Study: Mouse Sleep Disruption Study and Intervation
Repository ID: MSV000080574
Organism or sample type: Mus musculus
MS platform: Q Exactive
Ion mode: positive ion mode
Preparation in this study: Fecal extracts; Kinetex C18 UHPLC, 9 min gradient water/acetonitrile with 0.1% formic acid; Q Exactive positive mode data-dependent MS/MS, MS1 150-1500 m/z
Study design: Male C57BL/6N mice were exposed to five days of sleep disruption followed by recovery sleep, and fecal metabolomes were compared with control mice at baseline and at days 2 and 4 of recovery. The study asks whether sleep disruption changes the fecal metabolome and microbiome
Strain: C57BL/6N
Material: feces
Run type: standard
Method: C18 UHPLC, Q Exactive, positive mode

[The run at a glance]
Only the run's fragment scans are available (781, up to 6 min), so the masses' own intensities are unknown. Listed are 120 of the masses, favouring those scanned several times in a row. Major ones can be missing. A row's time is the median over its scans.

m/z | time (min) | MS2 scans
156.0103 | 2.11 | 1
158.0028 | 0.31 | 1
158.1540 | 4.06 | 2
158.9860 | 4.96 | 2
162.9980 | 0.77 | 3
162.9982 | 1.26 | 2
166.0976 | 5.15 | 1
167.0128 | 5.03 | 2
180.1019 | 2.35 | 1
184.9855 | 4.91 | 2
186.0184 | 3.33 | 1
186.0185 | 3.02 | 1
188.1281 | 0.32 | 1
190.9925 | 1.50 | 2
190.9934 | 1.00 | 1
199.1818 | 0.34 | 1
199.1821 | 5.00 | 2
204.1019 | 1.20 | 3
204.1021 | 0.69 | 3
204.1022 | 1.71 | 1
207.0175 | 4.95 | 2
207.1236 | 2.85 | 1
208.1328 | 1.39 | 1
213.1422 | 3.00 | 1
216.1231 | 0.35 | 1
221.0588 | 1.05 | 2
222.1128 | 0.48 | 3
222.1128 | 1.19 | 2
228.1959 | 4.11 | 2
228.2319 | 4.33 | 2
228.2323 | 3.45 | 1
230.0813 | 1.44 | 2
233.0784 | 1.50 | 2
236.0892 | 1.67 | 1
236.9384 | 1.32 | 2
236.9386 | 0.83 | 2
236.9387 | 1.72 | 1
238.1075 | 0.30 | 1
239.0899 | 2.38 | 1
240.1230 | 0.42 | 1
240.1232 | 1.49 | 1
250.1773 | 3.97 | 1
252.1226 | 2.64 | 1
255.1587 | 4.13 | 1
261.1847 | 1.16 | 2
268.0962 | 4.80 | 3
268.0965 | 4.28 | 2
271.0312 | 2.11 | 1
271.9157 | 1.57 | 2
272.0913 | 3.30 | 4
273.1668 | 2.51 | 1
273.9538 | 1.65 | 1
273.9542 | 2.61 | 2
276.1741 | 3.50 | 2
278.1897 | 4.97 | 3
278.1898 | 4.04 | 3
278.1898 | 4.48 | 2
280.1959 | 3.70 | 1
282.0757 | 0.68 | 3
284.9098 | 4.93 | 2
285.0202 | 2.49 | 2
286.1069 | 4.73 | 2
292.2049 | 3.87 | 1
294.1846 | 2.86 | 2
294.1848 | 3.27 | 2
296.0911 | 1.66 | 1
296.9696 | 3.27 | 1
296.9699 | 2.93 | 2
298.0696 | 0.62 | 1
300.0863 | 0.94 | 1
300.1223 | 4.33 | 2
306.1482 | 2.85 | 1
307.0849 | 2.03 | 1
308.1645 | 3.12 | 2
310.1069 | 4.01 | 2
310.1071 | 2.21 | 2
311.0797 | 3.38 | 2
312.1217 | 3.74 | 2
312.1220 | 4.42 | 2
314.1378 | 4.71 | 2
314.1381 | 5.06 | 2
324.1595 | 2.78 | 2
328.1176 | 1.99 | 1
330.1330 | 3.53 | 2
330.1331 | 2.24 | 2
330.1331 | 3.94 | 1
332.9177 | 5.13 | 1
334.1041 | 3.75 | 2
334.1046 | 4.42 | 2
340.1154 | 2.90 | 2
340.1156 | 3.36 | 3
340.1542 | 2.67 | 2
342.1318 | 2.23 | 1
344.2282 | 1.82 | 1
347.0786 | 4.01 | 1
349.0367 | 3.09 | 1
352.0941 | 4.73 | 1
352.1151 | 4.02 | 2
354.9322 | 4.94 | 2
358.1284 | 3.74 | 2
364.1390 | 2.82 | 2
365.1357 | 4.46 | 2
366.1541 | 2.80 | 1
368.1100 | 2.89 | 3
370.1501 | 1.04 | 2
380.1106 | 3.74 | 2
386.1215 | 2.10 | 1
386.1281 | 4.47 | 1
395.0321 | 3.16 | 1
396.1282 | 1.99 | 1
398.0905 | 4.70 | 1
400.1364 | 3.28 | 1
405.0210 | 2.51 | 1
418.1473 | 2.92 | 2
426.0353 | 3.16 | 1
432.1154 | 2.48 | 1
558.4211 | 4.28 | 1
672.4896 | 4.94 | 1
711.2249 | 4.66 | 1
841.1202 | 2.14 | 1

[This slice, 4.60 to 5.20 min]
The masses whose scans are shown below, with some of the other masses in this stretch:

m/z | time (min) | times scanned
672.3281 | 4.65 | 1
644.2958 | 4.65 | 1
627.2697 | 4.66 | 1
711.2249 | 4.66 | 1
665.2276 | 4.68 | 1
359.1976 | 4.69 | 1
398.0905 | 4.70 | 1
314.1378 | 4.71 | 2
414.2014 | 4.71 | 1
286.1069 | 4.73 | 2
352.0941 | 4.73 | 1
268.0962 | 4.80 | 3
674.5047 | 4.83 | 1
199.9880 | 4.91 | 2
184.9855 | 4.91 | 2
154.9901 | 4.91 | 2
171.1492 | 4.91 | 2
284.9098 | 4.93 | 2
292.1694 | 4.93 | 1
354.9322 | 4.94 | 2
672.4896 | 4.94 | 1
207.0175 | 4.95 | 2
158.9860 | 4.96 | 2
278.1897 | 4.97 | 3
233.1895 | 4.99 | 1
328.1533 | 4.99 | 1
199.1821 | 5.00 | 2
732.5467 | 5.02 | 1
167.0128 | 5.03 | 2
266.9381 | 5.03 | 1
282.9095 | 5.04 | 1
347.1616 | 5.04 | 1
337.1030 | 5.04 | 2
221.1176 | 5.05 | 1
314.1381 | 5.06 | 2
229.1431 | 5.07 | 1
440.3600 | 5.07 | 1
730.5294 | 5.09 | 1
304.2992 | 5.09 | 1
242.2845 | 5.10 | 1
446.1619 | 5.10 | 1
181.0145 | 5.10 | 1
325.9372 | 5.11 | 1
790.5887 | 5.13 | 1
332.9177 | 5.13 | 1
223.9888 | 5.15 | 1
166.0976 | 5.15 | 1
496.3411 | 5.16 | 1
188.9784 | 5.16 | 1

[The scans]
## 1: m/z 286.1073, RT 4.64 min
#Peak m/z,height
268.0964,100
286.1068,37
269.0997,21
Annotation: Losses from the precursor: H2O to 268.0964. [M+H]+ of C16H15NO4, probably Coumarin 343, O=C(O)c1cc2cc3c4c(c2oc1=O)CCCN4CCC3. Estimated probability 0.82. Likely class: Coumarins and derivatives.
Chance of each structure for C16H15NO4 [M+H]+:
- Coumarin 343, O=C(O)c1cc2cc3c4c(c2oc1=O)CCCN4CCC3 (82%)
- other (18%)

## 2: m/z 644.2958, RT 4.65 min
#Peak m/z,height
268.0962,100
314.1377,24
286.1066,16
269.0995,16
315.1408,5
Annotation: [2M+NH4]+ of C18H19NO4, probably Coumarin 314, CCOC(=O)c1cc2cc3c4c(c2oc1=O)CCCN4CCC3. This ion alone may not settle the call. Estimated probability 0.72.

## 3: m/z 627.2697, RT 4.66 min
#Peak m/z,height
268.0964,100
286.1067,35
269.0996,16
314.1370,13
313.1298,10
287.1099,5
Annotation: Appears at about the same time as scan 2, and together they fit one molecule, C18H19NO4, as [2M+NH4]+ there and [2M+H]+ here. That would make the ion C36H39N2O8+.

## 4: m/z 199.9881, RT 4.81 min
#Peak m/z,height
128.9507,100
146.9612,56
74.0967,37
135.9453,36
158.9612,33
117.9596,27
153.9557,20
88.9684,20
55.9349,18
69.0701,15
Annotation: Reads as inorganic or metal-containing ion. Estimated probability 0.80.

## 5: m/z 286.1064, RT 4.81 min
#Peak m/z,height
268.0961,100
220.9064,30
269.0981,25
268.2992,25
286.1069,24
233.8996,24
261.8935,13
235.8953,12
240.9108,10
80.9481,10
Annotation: Losses from the precursor: H2O to 268.0961. C16H16NO4+; most likely C16H15NO4 as [M+H]+. No structure assigned. Some main peaks are unassigned, so the spectrum may be mixed.

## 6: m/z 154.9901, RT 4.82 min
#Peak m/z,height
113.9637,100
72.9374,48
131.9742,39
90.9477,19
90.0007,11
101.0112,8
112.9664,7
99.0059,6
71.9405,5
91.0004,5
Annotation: Reads as inorganic or metal-containing ion. Estimated probability 0.80.

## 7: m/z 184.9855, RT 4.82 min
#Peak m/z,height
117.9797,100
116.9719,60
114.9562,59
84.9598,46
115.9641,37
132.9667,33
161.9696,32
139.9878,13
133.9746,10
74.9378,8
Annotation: Reads as inorganic or metal-containing ion. Estimated probability 0.80.

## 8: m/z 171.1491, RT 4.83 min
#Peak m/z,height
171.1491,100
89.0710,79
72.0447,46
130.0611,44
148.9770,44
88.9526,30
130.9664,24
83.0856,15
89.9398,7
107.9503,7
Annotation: Assigned product ions: 89.0710 C3H9N2O+, 83.0856 C6H11+, 72.0447 C3H6NO+. [M+H]+ of C9H18N2O, probably 3-Cyclohexyl-1,1-dimethylurea, CN(C)C(=O)NC1CCCCC1.

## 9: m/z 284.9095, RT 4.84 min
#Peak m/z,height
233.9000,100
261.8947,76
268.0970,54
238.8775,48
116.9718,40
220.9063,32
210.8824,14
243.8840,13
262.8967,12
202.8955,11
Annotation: Reads as inorganic or metal-containing ion. Estimated probability 0.80.

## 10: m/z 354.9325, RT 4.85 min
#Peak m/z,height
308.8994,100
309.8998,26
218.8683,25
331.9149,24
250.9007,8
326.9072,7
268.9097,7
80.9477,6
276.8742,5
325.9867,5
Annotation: Reads as inorganic or metal-containing ion. Estimated probability 0.80.

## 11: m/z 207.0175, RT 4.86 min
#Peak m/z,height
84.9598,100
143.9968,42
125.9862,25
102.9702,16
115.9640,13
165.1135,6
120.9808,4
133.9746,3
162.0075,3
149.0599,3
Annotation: Reads as inorganic or metal-containing ion. Estimated probability 0.80.

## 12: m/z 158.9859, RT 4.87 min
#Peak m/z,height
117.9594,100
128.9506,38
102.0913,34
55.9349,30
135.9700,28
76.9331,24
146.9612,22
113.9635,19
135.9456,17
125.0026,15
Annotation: Reads as inorganic or metal-containing ion. Estimated probability 0.80.

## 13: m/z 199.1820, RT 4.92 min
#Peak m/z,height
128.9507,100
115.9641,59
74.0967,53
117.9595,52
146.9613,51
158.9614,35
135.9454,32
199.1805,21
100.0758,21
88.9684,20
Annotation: Unknown.

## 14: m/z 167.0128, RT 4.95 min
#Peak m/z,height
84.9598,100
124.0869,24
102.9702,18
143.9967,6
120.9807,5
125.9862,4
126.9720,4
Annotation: Reads as calcium adduct ion (CaC5H7N2O2+). Estimated probability 0.89.

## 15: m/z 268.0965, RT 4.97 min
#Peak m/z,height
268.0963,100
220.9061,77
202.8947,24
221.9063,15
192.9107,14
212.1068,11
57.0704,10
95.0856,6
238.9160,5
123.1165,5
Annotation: Best ion formula, uncertain: C16H14NO3+. A better scan would help confirm this. Some main peaks are unassigned, so the spectrum may be mixed.

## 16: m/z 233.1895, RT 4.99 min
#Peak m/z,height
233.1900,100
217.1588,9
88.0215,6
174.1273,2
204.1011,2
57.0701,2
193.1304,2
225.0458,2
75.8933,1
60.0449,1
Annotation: Fragment formulas: 217.1588 C15H21O+, 57.0701 C4H9+. Best ion formula, uncertain: C16H25O+.

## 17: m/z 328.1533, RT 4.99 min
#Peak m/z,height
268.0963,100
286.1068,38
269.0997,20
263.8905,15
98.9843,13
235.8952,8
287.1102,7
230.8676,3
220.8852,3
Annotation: Losses from the precursor: C3H6 to 286.1068. Tentative formulas, best first: C19H22NO4+, score 0.30.

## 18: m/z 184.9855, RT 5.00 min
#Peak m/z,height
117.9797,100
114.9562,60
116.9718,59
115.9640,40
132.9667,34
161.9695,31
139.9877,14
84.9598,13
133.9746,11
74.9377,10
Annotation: Reads as inorganic or metal-containing ion. Estimated probability 0.80.

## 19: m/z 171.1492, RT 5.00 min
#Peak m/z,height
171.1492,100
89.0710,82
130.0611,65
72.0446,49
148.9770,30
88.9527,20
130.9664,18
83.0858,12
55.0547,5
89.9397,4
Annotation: Fragments: 89.0710 C3H9N2O+, 72.0446 C3H6NO+. [M+H]+ of C9H18N2O, probably 3-Cyclohexyl-1,1-dimethylurea, CN(C)C(=O)NC1CCCCC1. Estimated probability 0.74.
Chance of each structure for C9H18N2O [M+H]+:
- 3-Cyclohexyl-1,1-dimethylurea, CN(C)C(=O)NC1CCCCC1 (74%)
- other (26%)

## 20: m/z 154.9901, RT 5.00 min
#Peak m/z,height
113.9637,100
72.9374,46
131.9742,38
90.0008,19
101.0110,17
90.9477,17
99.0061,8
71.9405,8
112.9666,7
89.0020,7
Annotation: Reads as iron adduct ion (FeC4H7N2O+). Estimated probability 0.93.

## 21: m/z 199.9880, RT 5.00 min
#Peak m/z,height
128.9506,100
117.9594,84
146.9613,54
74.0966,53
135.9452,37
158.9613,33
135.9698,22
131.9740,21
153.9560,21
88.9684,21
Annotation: Reads as inorganic or metal-containing ion. Estimated probability 0.80.

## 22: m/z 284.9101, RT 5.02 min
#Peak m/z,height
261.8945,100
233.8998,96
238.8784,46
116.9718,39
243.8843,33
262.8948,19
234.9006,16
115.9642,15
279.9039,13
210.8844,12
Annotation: Reads as inorganic or metal-containing ion. Estimated probability 0.80.

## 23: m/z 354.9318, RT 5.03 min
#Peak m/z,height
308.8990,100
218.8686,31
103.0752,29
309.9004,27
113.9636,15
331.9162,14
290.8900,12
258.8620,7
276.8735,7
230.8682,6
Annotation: Reads as inorganic or metal-containing ion. Estimated probability 0.80.

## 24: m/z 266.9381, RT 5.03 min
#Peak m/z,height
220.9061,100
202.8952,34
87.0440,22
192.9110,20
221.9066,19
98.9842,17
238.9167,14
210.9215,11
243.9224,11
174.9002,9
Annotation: Reads as inorganic or metal-containing ion. Estimated probability 0.80.

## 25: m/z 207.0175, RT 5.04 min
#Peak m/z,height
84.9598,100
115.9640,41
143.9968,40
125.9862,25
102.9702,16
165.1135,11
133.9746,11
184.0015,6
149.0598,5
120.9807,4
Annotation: Reads as inorganic or metal-containing ion. Estimated probability 0.80.

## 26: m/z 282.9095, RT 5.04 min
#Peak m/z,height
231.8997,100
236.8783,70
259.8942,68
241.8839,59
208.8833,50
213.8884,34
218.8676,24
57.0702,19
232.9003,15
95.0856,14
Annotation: Reads as inorganic or metal-containing ion. Estimated probability 0.80.

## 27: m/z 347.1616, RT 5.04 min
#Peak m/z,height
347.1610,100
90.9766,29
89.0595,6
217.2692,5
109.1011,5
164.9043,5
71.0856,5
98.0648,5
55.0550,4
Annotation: Best ion formula, uncertain: C18H28KO4+. This ion alone may not settle the call.

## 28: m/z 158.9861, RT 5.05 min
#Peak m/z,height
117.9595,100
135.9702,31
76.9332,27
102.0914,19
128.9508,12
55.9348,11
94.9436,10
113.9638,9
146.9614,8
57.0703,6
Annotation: Reads as inorganic or metal-containing ion. Estimated probability 0.80.

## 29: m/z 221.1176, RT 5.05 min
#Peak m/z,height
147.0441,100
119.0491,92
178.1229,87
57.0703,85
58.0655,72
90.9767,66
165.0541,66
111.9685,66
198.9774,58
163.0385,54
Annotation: Losses from the precursor: C4H8 to 165.0541. Fragment formulas: 147.0441 C9H7O2+, 119.0491 C8H7O+. C13H17O3+; most likely C13H16O3 as [M+H]+. No structure assigned. Some main peaks are unassigned, so the spectrum may be mixed.

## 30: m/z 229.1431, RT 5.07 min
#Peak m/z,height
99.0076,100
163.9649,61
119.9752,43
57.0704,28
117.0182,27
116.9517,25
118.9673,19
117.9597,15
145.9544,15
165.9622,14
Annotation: Peaks explained: 99.0076 C4H3O3+, 57.0704 C4H9+. C12H21O4+; most likely C12H20O4 as [M+H]+. No structure assigned. Some main peaks are unassigned, so the spectrum may be mixed.

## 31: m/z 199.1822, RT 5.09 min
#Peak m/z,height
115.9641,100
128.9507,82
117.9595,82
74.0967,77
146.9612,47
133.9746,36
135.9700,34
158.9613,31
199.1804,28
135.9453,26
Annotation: No annotation.

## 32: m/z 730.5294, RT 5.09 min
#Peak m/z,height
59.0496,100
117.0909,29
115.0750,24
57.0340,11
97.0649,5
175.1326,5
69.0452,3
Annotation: Assigned ions: 117.0909 C6H13O2+, 115.0750 C6H11O2+, 59.0496 C3H7O+, 57.0340 C3H5O+. Best ion formula, uncertain: C36H76NO13+. Estimated probability 0.67.
Chance of each structure for C36H72O13 [M+NH4]+:
- CC(O)COC(C)COC(C)COC(C)COC(C)COC(C)COC(C)COC(C)COC(C)COC(C)COC(C)COCC1CO1 (in silico) (12%)
- other (88%)

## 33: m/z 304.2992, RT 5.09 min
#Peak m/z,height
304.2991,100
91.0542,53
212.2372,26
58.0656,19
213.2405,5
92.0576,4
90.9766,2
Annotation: Assigned product ions: 212.2372 C14H30N+, 91.0542 C7H7+, 58.0656 C3H8N+. Likely Benzododecinium, CCCCCCCCCCCC[N+](C)(C)Cc1ccccc1 or a close isomer (C21H38N, [M]+). Estimated probability 0.83. Likely class: Benzene and substituted derivatives.

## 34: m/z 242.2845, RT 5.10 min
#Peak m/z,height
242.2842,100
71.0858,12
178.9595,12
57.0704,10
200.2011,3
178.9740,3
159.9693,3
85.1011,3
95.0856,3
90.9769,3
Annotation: Fragments: 85.1011 C6H13+, 71.0858 C5H11+, 57.0704 C4H9+. The ion is C16H36N+.

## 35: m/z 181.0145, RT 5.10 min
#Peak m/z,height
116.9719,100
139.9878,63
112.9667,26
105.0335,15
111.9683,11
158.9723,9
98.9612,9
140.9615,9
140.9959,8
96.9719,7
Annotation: Reads as inorganic or metal-containing ion. Estimated probability 0.80.

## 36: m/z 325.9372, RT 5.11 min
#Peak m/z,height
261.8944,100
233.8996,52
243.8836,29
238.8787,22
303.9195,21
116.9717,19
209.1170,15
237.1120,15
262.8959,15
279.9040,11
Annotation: Reads as inorganic or metal-containing ion. Estimated probability 0.80.

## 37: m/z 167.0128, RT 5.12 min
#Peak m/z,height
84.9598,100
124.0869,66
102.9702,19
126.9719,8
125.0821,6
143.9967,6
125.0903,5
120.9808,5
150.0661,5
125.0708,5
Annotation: Reads as inorganic or metal-containing ion. Estimated probability 0.80.

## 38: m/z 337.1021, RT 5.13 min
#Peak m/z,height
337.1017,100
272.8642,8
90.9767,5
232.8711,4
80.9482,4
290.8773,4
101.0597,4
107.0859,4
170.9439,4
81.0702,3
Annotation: Best ion formula, uncertain: C18H18NaO5+. A better scan would help confirm this.

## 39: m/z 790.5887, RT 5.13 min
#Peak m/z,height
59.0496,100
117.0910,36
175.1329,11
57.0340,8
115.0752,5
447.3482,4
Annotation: Fragments: 175.1329 C9H19O3+, 117.0910 C6H13O2+, 115.0752 C6H11O2+, 59.0496 C3H7O+, 57.0340 C3H5O+. [M+NH4]+ of C39H80O14, probably CC(O)COC(C)COC(C)COC(C)COC(C)COC(C)COC(C)COC(C)COC(C)COC(C)COC(C)COC(C)COC(C)CO. Estimated probability 0.77. Likely class: Organooxygen compounds.
Chance of each structure for C39H80O14 [M+NH4]+:
- CC(O)COC(C)COC(C)COC(C)COC(C)COC(C)COC(C)COC(C)COC(C)COC(C)COC(C)COC(C)COC(C)CO (77%)
- other (23%)

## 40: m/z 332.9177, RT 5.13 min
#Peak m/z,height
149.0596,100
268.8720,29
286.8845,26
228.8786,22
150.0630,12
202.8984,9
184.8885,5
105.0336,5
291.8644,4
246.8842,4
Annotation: Reads as inorganic or metal-containing ion. Estimated probability 0.80.

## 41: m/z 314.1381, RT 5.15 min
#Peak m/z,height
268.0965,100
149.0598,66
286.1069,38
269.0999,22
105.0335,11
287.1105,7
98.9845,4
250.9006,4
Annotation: The ion is C18H20NO4+. Estimated probability 1.00. Likely class: Coumarins and derivatives.

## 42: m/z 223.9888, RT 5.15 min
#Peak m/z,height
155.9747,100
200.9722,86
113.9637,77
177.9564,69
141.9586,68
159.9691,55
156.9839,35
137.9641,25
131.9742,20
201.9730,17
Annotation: Reads as inorganic or metal-containing ion. Estimated probability 0.80.

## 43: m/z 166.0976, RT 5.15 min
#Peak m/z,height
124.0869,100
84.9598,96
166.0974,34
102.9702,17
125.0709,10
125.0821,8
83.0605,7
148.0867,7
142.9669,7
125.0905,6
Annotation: Losses from the precursor: C2H2O to 124.0869. Peaks explained: 148.0867 C8H10N3+, 125.0709 C6H9N2O+, 124.0869 C6H10N3+, 83.0605 C4H7N2+. Best ion formula, uncertain: C8H12N3O+.

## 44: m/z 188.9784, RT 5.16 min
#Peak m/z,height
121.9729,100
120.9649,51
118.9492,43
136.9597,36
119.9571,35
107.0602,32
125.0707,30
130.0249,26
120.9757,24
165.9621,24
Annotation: Reads as inorganic or metal-containing ion. Estimated probability 0.80.

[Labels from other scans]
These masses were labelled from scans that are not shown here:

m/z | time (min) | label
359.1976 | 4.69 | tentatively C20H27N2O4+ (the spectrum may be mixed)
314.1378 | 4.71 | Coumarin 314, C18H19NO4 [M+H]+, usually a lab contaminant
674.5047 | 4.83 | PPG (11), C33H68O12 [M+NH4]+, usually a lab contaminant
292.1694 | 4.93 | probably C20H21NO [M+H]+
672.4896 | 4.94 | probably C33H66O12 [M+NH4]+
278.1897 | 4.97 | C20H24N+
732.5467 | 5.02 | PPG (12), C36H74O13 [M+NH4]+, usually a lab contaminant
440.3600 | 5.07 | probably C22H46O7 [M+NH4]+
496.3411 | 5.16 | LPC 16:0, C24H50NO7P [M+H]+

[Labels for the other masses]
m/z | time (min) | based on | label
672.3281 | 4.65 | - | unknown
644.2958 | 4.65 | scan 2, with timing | probably [2M+NH4]+ of the molecule that gives 314.1378 (Coumarin 314), usually a lab contaminant
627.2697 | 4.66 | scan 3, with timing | probably [2M+H]+ of the molecule that gives 314.1378 (Coumarin 314), usually a lab contaminant
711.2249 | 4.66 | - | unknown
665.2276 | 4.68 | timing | probably [2M+K]+ of the molecule that gives 314.1378 (Coumarin 314), usually a lab contaminant
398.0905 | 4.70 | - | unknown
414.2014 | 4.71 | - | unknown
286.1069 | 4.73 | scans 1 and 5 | likely Coumarin 343, C16H15NO4 [M+H]+, usually a lab contaminant
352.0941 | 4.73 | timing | probably [M+K]+ of the molecule that gives 314.1378 (Coumarin 314), usually a lab contaminant
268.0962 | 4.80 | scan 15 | tentatively C16H14NO3+ (the spectrum may be mixed)
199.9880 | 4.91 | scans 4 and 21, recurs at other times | probably an inorganic or metal-containing ion (perhaps background, or a peak's tail)
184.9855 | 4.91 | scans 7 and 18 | probably an inorganic or metal-containing ion
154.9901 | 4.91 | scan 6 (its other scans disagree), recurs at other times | probably an inorganic or metal-containing ion (perhaps background, or a peak's tail)
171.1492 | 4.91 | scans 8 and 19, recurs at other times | likely 3-Cyclohexyl-1,1-dimethylurea, C9H18N2O [M+H]+ (perhaps background, or a peak's tail)
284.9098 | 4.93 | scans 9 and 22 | probably an inorganic or metal-containing ion
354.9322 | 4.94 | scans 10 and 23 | probably an inorganic or metal-containing ion
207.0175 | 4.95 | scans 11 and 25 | probably an inorganic or metal-containing ion
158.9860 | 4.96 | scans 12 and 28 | probably an inorganic or metal-containing ion
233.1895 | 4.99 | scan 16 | tentatively C16H25O+
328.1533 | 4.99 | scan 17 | unknown
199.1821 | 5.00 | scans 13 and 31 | unknown
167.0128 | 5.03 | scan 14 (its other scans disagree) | probably a calcium adduct ion
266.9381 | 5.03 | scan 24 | probably an inorganic or metal-containing ion
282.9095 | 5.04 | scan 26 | probably an inorganic or metal-containing ion
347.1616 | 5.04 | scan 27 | tentatively C18H28KO4+
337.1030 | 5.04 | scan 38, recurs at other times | tentatively C18H18NaO5+ (perhaps background, or a peak's tail)
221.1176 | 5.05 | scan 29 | probably C13H16O3 [M+H]+ (the spectrum may be mixed)
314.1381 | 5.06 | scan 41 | C18H20NO4+
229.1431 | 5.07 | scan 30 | probably C12H20O4 [M+H]+ (the spectrum may be mixed)
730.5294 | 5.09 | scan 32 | tentatively C36H76NO13+
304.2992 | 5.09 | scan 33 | likely Benzododecinium or an isomer, C21H38N [M]+, usually a lab contaminant
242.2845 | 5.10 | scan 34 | probably C16H36N+
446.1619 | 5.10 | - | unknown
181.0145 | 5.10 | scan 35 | probably an inorganic or metal-containing ion
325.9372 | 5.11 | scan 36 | probably an inorganic or metal-containing ion
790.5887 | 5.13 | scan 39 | likely CC(O)COC(C)COC(C)COC(C)COC(C)COC(C)COC(C)COC(C)COC(C)COC(C)COC(C)COC(C)COC(C)CO, C39H80O14 [M+NH4]+, usually a lab contaminant
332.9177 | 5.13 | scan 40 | probably an inorganic or metal-containing ion
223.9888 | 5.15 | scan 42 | probably an inorganic or metal-containing ion
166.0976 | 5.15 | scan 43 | tentatively C8H12N3O+
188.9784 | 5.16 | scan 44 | probably an inorganic or metal-containing ion

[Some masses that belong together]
- At 4.71 min, 5 masses probably come from one molecule, Coumarin 314 (C18H19NO4), usually a lab contaminant: 314.1378 [M+H]+, 352.0941 [M+K]+, 627.2697 [2M+H]+, 644.2958 [2M+NH4]+ and 665.2276 [2M+K]+.